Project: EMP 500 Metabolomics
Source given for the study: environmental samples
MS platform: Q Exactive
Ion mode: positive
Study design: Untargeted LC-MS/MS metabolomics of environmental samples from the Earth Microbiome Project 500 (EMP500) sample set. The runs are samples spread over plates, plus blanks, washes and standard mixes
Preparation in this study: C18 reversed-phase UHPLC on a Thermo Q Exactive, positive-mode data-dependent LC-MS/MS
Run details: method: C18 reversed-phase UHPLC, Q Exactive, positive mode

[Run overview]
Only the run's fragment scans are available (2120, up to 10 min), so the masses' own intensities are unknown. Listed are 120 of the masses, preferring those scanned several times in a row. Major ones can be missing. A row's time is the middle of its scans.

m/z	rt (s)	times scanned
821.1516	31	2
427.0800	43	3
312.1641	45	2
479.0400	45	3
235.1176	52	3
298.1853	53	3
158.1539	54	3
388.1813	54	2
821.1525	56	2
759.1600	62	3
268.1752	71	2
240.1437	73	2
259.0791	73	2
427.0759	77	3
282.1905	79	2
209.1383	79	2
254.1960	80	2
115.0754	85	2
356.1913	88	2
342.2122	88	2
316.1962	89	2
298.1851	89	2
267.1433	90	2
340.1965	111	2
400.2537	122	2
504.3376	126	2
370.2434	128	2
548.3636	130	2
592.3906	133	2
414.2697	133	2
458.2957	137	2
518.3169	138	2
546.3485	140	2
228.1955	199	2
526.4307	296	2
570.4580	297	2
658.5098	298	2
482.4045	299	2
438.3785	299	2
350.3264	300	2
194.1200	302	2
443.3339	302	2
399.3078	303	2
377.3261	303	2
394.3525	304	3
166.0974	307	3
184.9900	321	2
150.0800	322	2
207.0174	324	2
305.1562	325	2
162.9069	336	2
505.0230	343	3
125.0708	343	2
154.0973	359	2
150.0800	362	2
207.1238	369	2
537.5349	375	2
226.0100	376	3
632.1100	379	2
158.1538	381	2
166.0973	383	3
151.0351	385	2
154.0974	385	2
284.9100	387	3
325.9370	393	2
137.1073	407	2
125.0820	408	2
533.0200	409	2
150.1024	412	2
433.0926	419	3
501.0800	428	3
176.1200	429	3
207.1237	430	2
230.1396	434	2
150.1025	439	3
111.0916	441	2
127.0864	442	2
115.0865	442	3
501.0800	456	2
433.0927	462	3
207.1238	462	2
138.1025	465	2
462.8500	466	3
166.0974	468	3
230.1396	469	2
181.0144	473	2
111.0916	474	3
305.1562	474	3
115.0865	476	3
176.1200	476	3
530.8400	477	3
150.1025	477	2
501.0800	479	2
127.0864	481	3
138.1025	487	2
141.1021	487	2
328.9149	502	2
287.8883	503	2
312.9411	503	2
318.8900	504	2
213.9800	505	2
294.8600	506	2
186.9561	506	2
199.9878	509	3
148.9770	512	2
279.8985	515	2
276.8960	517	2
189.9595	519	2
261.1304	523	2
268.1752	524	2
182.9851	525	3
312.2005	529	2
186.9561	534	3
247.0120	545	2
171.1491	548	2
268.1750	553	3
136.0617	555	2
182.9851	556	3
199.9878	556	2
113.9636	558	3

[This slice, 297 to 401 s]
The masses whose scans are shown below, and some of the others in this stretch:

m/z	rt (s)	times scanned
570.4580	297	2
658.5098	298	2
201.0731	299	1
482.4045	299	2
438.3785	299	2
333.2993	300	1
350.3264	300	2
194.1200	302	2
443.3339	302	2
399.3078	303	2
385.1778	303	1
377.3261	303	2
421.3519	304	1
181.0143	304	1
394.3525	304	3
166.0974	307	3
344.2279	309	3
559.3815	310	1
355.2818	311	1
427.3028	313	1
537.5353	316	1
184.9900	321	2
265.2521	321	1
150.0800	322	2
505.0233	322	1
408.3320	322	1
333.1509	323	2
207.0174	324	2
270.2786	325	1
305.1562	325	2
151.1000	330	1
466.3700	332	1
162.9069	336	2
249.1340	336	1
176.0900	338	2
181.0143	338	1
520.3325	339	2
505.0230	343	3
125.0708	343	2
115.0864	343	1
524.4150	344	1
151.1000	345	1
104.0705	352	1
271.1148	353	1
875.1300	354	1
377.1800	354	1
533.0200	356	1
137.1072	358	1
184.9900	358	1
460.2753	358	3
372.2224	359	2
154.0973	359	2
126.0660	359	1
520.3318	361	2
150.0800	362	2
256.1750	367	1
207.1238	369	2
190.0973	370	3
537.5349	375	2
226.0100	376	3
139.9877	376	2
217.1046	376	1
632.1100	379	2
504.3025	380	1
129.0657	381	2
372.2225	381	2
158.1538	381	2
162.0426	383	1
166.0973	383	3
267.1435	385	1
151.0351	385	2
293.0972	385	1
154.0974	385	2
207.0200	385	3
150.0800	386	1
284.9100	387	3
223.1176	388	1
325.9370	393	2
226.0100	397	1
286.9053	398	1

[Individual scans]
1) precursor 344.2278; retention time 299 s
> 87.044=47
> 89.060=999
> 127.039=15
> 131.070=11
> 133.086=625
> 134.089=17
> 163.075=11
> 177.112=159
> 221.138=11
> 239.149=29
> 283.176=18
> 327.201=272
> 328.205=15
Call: heptaethylene glycol, OCCOCCOCCOCCOCCOCCOCCO; C14H30O8, [M+NH4]+. No standard was run. Likely class: Organooxygen compounds.
Possible structures for C14H30O8 [M+NH4]+ (probability):
- 0.96 heptaethylene glycol, OCCOCCOCCOCCOCCOCCOCCO
- 0.04 none of these
Fragment ions:
- 87.044 = C4H7O2+
- 89.060 = C4H9O2+ (piece *CCOCCO)
- 177.112 = C8H17O4+ (piece *CCOCCOCCOCCO)
- 327.201 = C14H31O8+ (loss of NH3)

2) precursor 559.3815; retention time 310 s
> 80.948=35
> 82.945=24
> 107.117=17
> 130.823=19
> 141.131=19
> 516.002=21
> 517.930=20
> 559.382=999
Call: Ion formula probably C28H56NaO9+. This ion alone may not settle the call.

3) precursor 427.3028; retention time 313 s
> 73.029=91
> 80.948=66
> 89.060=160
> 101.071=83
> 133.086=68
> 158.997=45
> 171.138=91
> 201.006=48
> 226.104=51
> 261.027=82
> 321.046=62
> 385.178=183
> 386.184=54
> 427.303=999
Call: Low-mass fragments fit 171.138 C10H19O2+, 101.071 C4H9N2O+, 89.060 C4H9O2+, 73.029 C3H5O2+. No formula scored well. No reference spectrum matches.

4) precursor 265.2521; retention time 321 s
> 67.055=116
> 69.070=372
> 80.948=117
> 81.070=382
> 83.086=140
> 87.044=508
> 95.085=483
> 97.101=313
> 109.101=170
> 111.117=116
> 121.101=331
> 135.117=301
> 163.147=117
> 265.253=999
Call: Ion formula C18H33O+; adduct and structure open. Likely class: Fatty Acyls.
Fragment ions:
- 67.055 = C5H7+
- 69.070 = C5H9+
- 81.070 = C6H9+
- 83.086 = C6H11+
- 95.085 = C7H11+
- 97.101 = C7H13+
- 109.101 = C8H13+
- 111.117 = C8H15+
- 121.101 = C9H13+
- 135.117 = C10H15+
- 163.147 = C12H19+
- 265.253 = precursor

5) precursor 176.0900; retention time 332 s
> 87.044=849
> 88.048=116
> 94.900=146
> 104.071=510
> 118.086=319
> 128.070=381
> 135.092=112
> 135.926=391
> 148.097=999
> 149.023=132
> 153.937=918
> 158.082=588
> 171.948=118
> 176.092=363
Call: Low-mass fragments fit 148.097 C6H14NO3+, 118.086 C5H12NO2+, 104.071 C4H10NO2+, 87.044 C4H7O2+. No formula scored well. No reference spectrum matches.

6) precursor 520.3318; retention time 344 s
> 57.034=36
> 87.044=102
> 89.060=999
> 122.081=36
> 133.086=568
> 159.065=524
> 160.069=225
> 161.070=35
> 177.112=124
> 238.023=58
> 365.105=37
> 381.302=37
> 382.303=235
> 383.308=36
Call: [M+NH4]+ of C22H46O12, probably undecaethylene glycol, OCCOCCOCCOCCOCCOCCOCCOCCOCCOCCOCCO. Likely class: Organooxygen compounds.
Possible structures for C22H46O12 [M+NH4]+ (probability):
- 0.89 undecaethylene glycol, OCCOCCOCCOCCOCCOCCOCCOCCOCCOCCOCCO
- 0.11 none of these
Fragment ions:
- 87.044 = C4H7O2+
- 89.060 = C4H9O2+ (piece *CCOCCO)
- 159.065 = C7H11O4+
- 177.112 = C8H17O4+ (piece *CCOCCOCCOCCO)

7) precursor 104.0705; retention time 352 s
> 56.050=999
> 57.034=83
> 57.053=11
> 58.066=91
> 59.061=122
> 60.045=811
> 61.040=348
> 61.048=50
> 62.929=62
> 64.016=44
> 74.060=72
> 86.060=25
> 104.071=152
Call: Ion formula C4H10NO2+; adduct and structure open.
Fragment ions:
- 56.050 = C3H6N+ (loss of CH4O2)
- 57.034 = C3H5O+ (loss of CH5NO)
- 58.066 = C3H8N+ (loss of CH2O2)
- 60.045 = C2H6NO+ (loss of C2H4O)
- 74.060 = C3H8NO+ (loss of CH2O)
- 104.071 = precursor

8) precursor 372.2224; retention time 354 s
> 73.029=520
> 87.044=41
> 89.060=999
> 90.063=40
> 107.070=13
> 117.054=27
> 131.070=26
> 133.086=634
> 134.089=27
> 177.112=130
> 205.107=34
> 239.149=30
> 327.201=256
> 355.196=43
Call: C15H34NO9+; most likely C15H30O9 as [M+NH4]+. No structure assigned. Likely class: Carboxylic acids and derivatives.
Possible structures for C15H30O9 [M+NH4]+ (probability):
- 0.22 O=COCCOCCOCCOCCOCCOCCOCCO (in silico)
- 0.05 O=C(O)CCOCCOCCOCCOCCOCCOCCO
- 0.73 none of these
Fragment ions:
- 73.029 = C3H5O2+
- 87.044 = C4H7O2+
- 89.060 = C4H9O2+
- 177.112 = C8H17O4+
- 327.201 = C14H31O8+ (loss of CH3NO)
- 355.196 = C15H31O9+ (loss of NH3)

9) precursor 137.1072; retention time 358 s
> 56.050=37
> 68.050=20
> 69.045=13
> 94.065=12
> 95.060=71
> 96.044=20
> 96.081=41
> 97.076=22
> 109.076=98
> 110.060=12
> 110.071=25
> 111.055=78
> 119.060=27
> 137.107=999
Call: Ion formula C8H13N2+; adduct and structure open.
Fragment ions:
- 56.050 = C3H6N+ (loss of C5H7N)
- 68.050 = C4H6N+ (loss of C4H7N)
- 69.045 = C3H5N2+ (loss of C5H8)
- 94.065 = C6H8N+ (loss of C2H5N)
- 95.060 = C5H7N2+ (loss of C3H6)
- 96.081 = C6H10N+ (loss of C2H3N)
- 97.076 = C5H9N2+ (loss of C3H4)
- 109.076 = C6H9N2+ (loss of C2H4)
- 137.107 = precursor

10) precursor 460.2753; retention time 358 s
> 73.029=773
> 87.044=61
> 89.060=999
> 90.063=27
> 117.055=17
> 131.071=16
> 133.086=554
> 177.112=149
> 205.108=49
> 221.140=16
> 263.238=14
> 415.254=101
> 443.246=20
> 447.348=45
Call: C19H42NO11+; most likely C19H38O11 as [M+NH4]+. No structure assigned. Likely class: Carboxylic acids and derivatives.
Possible structures for C19H38O11 [M+NH4]+ (probability):
- 0.21 O=COCCOCCOCCOCCOCCOCCOCCOCCOCCO (in silico)
- 0.79 none of these
Fragment ions:
- 73.029 = C3H5O2+
- 87.044 = C4H7O2+
- 89.060 = C4H9O2+
- 177.112 = C8H17O4+
- 415.254 = C18H39O10+ (loss of CH3NO)

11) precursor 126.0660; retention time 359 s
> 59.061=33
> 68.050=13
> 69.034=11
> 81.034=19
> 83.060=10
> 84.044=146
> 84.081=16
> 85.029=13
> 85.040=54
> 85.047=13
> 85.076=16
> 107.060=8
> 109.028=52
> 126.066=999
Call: Ion formula C5H8N3O+; adduct and structure open.
Fragment ions:
- 59.061 = C2H7N2+ (loss of C3HNO)
- 68.050 = C4H6N+ (loss of CH2N2O)
- 69.034 = C4H5O+ (loss of CH3N3)
- 83.060 = C4H7N2+ (loss of HNCO)
- 84.044 = C4H6NO+ (loss of CH2N2)
- 85.040 = C3H5N2O+ (loss of C2H3N)
- 126.066 = precursor

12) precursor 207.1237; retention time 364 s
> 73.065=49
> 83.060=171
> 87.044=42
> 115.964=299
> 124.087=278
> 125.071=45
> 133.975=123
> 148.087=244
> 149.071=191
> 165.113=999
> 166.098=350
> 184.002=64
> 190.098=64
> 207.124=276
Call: Ion formula C10H15N4O+; adduct and structure open.
Fragment ions:
- 73.065 = C4H9O+
- 83.060 = C4H7N2+
- 124.087 = C6H10N3+ (loss of C4H5NO)
- 125.071 = C6H9N2O+ (loss of C4H6N2)
- 148.087 = C8H10N3+ (loss of C2H5NO)
- 149.071 = C8H9N2O+ (loss of C2H6N2)
- 165.113 = C8H13N4+ (loss of C2H2O)
- 166.098 = C8H12N3O+ (loss of C2H3N)
- 190.098 = C10H12N3O+ (loss of NH3)
- 207.124 = precursor

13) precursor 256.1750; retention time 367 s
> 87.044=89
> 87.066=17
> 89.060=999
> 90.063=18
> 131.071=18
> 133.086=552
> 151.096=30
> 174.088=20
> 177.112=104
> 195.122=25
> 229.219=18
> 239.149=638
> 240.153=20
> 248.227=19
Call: pentaethylene glycol, OCCOCCOCCOCCOCCO; C10H22O6, [M+NH4]+. No standard was run. Likely class: Organooxygen compounds.
Possible structures for C10H22O6 [M+NH4]+ (probability):
- 0.91 pentaethylene glycol, OCCOCCOCCOCCOCCO
- 0.09 none of these
Fragment ions:
- 87.044 = C4H7O2+
- 89.060 = C4H9O2+ (piece *CCOCCO)
- 177.112 = C8H17O4+ (piece *CCOCCOCCOCCO)
- 239.149 = C10H23O6+ (loss of NH3)

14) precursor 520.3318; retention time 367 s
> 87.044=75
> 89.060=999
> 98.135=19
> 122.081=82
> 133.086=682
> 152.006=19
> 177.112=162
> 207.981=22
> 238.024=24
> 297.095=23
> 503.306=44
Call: [M+NH4]+, C22H46O12, OCCOCCOCCOCCOCCOCCOCCOCCOCCOCCOCCO, undecaethylene glycol [level 2]. Class: Organic oxygen compounds / Organooxygen compounds.
Fragment ions:
- 87.044 = C4H7O2+
- 89.060 = C4H9O2+ (piece *CCOCCO)
- 177.112 = C8H17O4+ (piece *CCOCCOCCOCCO)
- 503.306 = C22H47O12+ (loss of NH3)

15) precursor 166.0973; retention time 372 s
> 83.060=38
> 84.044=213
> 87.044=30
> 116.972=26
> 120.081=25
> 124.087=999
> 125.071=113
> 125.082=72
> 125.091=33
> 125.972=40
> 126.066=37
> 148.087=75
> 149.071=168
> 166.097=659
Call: Ion formula C8H12N3O+; adduct and structure open.
Fragment ions:
- 84.044 = C4H6NO+ (loss of C4H6N2)
- 124.087 = C6H10N3+ (loss of C2H2O)
- 125.071 = C6H9N2O+ (loss of C2H3N)
- 148.087 = C8H10N3+ (loss of H2O)
- 149.071 = C8H9N2O+ (loss of NH3)
- 166.097 = precursor

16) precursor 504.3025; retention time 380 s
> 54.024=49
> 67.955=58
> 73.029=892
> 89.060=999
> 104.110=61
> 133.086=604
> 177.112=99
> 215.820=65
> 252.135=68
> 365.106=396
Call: C21H46NO12+; most likely C21H42O12 as [M+NH4]+. No structure assigned. Likely class: Carboxylic acids and derivatives.
Fragment ions:
- 73.029 = C3H5O2+
- 89.060 = C4H9O2+
- 177.112 = C8H17O4+

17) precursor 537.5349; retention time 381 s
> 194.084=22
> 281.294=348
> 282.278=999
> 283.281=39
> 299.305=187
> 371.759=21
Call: Tentatively N-[2-(hexadecanoylamino)ethyl]hexadecanamide, CCCCCCCCCCCCCCCC(=O)NCCNC(=O)CCCCCCCCCCCCCCC or a related isomer (C34H68N2O2, [M+H]+). Likely class: Fatty Acyls.
Fragment ions:
- 281.294 = C18H37N2+
- 282.278 = C18H36NO+
- 299.305 = C18H39N2O+

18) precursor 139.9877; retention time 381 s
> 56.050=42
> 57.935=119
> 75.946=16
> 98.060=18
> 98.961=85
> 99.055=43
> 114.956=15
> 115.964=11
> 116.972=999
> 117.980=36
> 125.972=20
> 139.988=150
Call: Reads as inorganic or metal-containing ion. This scan alone may not settle the call.

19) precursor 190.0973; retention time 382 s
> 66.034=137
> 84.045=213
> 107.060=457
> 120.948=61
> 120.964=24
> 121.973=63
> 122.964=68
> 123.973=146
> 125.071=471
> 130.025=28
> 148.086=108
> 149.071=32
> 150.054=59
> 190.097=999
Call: C10H12N3O+; most likely C10H11N3O as [M+H]+. No structure assigned.
Possible structures for C10H11N3O [M+H]+ (probability):
- 0.20 Cc1cc(C)n2c(=O)cc(C)nc2n1 (in silico)
- 0.80 none of these
Fragment ions:
- 66.034 = C4H4N+
- 84.045 = C4H6NO+
- 107.060 = C6H7N2+ (loss of C4H5NO)
- 125.071 = C6H9N2O+ (loss of C4H3N)
- 148.086 = C8H10N3+ (loss of C2H2O)
- 149.071 = C8H9N2O+ (loss of C2H3N)
- 190.097 = precursor

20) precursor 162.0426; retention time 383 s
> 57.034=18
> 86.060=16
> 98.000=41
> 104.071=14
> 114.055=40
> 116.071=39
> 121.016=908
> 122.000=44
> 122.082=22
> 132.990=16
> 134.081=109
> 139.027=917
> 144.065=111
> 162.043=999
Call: Probably not a sample metabolite as such: calcium adduct ion, CaC2H10N4O2+.

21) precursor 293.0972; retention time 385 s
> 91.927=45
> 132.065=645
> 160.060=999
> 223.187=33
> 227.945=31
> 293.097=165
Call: Tentatively EDTA, O=C(O)CN(CCN(CC(=O)O)CC(=O)O)CC(=O)O (C10H16N2O8, [M+H]+). Likely class: Carboxylic acids and derivatives.
Possible structures for C10H16N2O8 [M+H]+ (probability):
- 0.51 EDTA, O=C(O)CN(CCN(CC(=O)O)CC(=O)O)CC(=O)O
- 0.15 O=COCN(CCN(CC(=O)O)CC(=O)O)COC=O
- 0.04 EDDS, O=C(O)CC(NCCNC(CC(=O)O)C(=O)O)C(=O)O
- 0.30 none of these
Fragment ions:
- 132.065 = C5H10NO3+
- 160.060 = C6H10NO4+
- 293.097 = precursor

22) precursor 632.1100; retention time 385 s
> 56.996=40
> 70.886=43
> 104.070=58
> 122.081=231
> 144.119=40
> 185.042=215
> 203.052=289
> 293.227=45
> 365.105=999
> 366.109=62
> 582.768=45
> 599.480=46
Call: Low-mass fragments fit 122.081 C4H12NO3+, 104.070 C4H10NO2+. No formula scored well. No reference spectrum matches.

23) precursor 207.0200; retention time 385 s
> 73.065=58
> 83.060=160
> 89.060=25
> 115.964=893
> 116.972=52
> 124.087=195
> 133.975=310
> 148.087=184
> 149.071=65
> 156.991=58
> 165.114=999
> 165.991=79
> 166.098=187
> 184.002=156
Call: No formula scored well. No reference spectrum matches.

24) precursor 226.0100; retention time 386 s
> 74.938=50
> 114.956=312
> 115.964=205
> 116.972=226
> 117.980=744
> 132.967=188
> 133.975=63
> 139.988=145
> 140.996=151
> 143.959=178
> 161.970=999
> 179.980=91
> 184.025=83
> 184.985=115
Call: Reads as inorganic or metal-containing ion.

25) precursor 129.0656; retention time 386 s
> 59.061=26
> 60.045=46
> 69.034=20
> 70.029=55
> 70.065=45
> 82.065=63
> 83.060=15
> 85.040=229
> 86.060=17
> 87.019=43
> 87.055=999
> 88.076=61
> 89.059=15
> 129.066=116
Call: Ion formula C5H9N2O2+; adduct and structure open.
Fragment ions:
- 60.045 = C2H6NO+ (loss of C3H3NO)
- 70.029 = C3H4NO+ (loss of C2H5NO)
- 70.065 = C4H8N+ (loss of CHNO2)
- 85.040 = C3H5N2O+ (loss of C2H4O)
- 87.019 = C2H3N2O2+ (loss of C3H6)
- 87.055 = C3H7N2O+ (loss of C2H2O)
- 129.066 = precursor

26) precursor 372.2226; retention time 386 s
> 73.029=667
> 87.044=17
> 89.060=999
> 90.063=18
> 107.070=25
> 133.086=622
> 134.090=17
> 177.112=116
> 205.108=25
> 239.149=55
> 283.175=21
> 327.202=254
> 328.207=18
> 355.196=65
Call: C15H34NO9+; most likely C15H30O9 as [M+NH4]+. No structure assigned. Likely class: Carboxylic acids and derivatives.
Possible structures for C15H30O9 [M+NH4]+ (probability):
- 0.22 O=COCCOCCOCCOCCOCCOCCOCCO (in silico)
- 0.05 O=C(O)CCOCCOCCOCCOCCOCCOCCO
- 0.73 none of these
Fragment ions:
- 73.029 = C3H5O2+
- 89.060 = C4H9O2+
- 177.112 = C8H17O4+
- 239.149 = C10H23O6+
- 327.202 = C14H31O8+ (loss of CH3NO)
- 355.196 = C15H31O9+ (loss of NH3)

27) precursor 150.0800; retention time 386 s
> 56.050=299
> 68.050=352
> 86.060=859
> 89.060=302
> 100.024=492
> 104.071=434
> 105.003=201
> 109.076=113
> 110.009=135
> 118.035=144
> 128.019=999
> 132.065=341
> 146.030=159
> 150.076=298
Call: Low-mass fragments fit 109.076 C6H9N2+, 56.050 C3H6N+. No formula scored well. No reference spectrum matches.

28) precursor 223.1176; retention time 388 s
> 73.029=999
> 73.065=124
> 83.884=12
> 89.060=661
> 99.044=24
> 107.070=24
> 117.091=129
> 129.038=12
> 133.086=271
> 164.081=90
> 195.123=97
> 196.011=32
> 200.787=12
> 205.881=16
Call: Tentatively 2-[2-[2-(2-hydroxyethoxy)ethoxy]ethoxy]ethyl formate, O=COCCOCCOCCOCCO (C9H18O6, [M+H]+). Likely class: Carboxylic acids and derivatives.
Possible structures for C9H18O6 [M+H]+ (probability):
- 0.53 2-[2-[2-(2-hydroxyethoxy)ethoxy]ethoxy]ethyl formate, O=COCCOCCOCCOCCO
- 0.47 none of these
Fragment ions:
- 73.029 = C3H5O2+
- 73.065 = C4H9O+
- 89.060 = C4H9O2+
- 117.091 = C6H13O2+
- 195.123 = C8H19O5+ (loss of CO)

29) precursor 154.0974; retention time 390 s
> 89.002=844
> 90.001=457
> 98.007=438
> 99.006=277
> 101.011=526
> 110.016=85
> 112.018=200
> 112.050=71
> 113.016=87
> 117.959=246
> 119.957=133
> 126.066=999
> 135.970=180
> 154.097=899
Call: C7H12N3O+; most likely C7H11N3O as [M+H]+. No structure assigned. Much of the strong signal is not assigned to this ion.

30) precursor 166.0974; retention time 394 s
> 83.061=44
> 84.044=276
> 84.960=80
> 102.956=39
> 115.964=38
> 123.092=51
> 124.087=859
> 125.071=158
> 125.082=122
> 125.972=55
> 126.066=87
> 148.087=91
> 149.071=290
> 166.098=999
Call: Ion formula C8H12N3O+; adduct and structure open.
Fragment ions:
- 83.061 = C4H7N2+ (loss of C4H5NO)
- 84.044 = C4H6NO+ (loss of C4H6N2)
- 123.092 = C7H11N2+ (loss of HNCO)
- 124.087 = C6H10N3+ (loss of C2H2O)
- 125.071 = C6H9N2O+ (loss of C2H3N)
- 126.066 = C5H8N3O+ (loss of C3H4)
- 148.087 = C8H10N3+ (loss of H2O)
- 149.071 = C8H9N2O+ (loss of NH3)
- 166.098 = precursor

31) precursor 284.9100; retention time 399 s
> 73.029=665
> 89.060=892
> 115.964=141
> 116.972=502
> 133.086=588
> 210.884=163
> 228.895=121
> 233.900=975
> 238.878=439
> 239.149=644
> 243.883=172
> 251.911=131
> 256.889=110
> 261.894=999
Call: Reads as inorganic or metal-containing ion.

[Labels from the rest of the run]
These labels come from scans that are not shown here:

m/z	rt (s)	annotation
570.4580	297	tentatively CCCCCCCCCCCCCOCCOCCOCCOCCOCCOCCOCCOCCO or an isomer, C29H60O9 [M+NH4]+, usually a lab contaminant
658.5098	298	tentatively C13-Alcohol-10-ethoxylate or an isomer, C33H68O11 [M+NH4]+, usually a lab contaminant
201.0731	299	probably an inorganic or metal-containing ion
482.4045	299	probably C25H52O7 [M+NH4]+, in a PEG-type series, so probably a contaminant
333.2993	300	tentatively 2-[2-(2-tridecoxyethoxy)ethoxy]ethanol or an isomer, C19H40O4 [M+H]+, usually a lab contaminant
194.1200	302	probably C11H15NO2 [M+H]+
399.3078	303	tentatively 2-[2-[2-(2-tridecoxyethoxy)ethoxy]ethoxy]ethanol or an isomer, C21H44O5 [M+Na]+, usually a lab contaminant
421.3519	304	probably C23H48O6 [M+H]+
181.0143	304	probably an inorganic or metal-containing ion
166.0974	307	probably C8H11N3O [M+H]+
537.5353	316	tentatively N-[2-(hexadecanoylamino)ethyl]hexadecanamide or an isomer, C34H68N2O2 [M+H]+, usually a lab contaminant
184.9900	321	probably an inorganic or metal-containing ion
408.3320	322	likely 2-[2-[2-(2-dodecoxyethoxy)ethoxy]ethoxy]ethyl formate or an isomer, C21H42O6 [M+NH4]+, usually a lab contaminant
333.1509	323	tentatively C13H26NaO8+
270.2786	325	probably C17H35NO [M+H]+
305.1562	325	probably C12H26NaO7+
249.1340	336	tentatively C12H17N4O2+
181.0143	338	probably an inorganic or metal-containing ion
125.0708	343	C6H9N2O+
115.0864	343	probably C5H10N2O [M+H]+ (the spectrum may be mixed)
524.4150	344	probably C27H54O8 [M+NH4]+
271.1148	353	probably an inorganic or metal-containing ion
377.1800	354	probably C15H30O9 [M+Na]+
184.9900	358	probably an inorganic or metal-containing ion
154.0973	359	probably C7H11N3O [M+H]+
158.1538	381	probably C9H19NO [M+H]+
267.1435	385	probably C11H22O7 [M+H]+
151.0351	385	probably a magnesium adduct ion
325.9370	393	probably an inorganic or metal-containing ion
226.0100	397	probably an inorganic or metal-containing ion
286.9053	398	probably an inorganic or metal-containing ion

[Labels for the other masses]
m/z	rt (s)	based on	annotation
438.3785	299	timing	probably [M+NH4]+ of the molecule that gives 421.3519 (C23H48O6)
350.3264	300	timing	probably [M+NH4]+ of the molecule that gives 333.2993 (tentatively 2-[2-(2-tridecoxyethoxy)ethoxy]ethanol or an isomer), usually a lab contaminant
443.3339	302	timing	probably [M+Na]+ of the molecule that gives 421.3519 (C23H48O6)
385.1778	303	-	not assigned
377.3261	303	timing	probably [M+H]+ of the molecule that gives 399.3078 (C21H44O5), usually a lab contaminant
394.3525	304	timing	probably [M+NH4]+ of the molecule that gives 399.3078 (C21H44O5), usually a lab contaminant
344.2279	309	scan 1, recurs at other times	heptaethylene glycol, C14H30O8 [M+NH4]+, usually a lab contaminant (perhaps background, or a peak's tail)
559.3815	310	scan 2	tentatively C28H56NaO9+
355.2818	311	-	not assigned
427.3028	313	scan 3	not assigned
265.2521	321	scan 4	C18H33O+
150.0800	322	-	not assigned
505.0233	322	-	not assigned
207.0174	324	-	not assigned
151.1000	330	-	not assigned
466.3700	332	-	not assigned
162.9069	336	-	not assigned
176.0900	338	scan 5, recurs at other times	not assigned (perhaps background, or a peak's tail)
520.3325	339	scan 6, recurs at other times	likely undecaethylene glycol, C22H46O12 [M+NH4]+, usually a lab contaminant (perhaps background, or a peak's tail)
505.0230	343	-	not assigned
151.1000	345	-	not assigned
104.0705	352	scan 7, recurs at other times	C4H10NO2+ (perhaps background, or a peak's tail)
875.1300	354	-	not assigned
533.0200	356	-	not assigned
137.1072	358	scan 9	C8H13N2+
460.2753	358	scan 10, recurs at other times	probably C19H38O11 [M+NH4]+ (perhaps background, or a peak's tail)
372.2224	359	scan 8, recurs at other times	probably C15H30O9 [M+NH4]+ (perhaps background, or a peak's tail)
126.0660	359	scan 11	C5H8N3O+
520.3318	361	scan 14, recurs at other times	putatively undecaethylene glycol, C22H46O12 [M+NH4]+, usually a lab contaminant (perhaps background, or a peak's tail)
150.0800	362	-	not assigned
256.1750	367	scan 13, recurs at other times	pentaethylene glycol, C10H22O6 [M+NH4]+, usually a lab contaminant (perhaps background, or a peak's tail)
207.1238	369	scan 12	C10H15N4O+
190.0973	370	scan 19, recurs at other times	probably C10H11N3O [M+H]+ (perhaps background, or a peak's tail)
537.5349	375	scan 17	tentatively N-[2-(hexadecanoylamino)ethyl]hexadecanamide or an isomer, C34H68N2O2 [M+H]+, usually a lab contaminant
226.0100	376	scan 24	probably an inorganic or metal-containing ion
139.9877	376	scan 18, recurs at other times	probably an inorganic or metal-containing ion (perhaps background, or a peak's tail)
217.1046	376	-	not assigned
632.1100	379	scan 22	not assigned
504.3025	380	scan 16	probably C21H42O12 [M+NH4]+
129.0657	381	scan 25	C5H9N2O2+
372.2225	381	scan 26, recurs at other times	probably C15H30O9 [M+NH4]+ (perhaps background, or a peak's tail)
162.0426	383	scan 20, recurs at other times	probably a calcium adduct ion (perhaps background, or a peak's tail)
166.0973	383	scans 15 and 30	C8H12N3O+
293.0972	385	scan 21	tentatively EDTA, C10H16N2O8 [M+H]+, usually a lab contaminant
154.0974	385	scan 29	probably C7H11N3O [M+H]+ (the spectrum may be mixed)
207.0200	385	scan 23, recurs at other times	not assigned (perhaps background, or a peak's tail)
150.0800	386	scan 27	not assigned
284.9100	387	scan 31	probably an inorganic or metal-containing ion
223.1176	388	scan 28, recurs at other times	tentatively 2-[2-[2-(2-hydroxyethoxy)ethoxy]ethoxy]ethyl formate, C9H18O6 [M+H]+, usually a lab contaminant (perhaps background, or a peak's tail)

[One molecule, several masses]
- At 300 s, 2 masses probably come from one molecule, tentatively 2-[2-(2-tridecoxyethoxy)ethoxy]ethanol or an isomer (C19H40O4), usually a lab contaminant: 333.2993 [M+H]+ and 350.3264 [M+NH4]+.
- At 303 s, 3 masses probably come from one molecule, tentatively 2-[2-[2-(2-tridecoxyethoxy)ethoxy]ethoxy]ethanol or an isomer (C21H44O5), usually a lab contaminant: 399.3078 [M+Na]+, 377.3261 [M+H]+ and 394.3525 [M+NH4]+.
- At 304 s, 3 masses probably come from one molecule, C23H48O6: 421.3519 [M+H]+, 443.3339 [M+Na]+ and 438.3785 [M+NH4]+.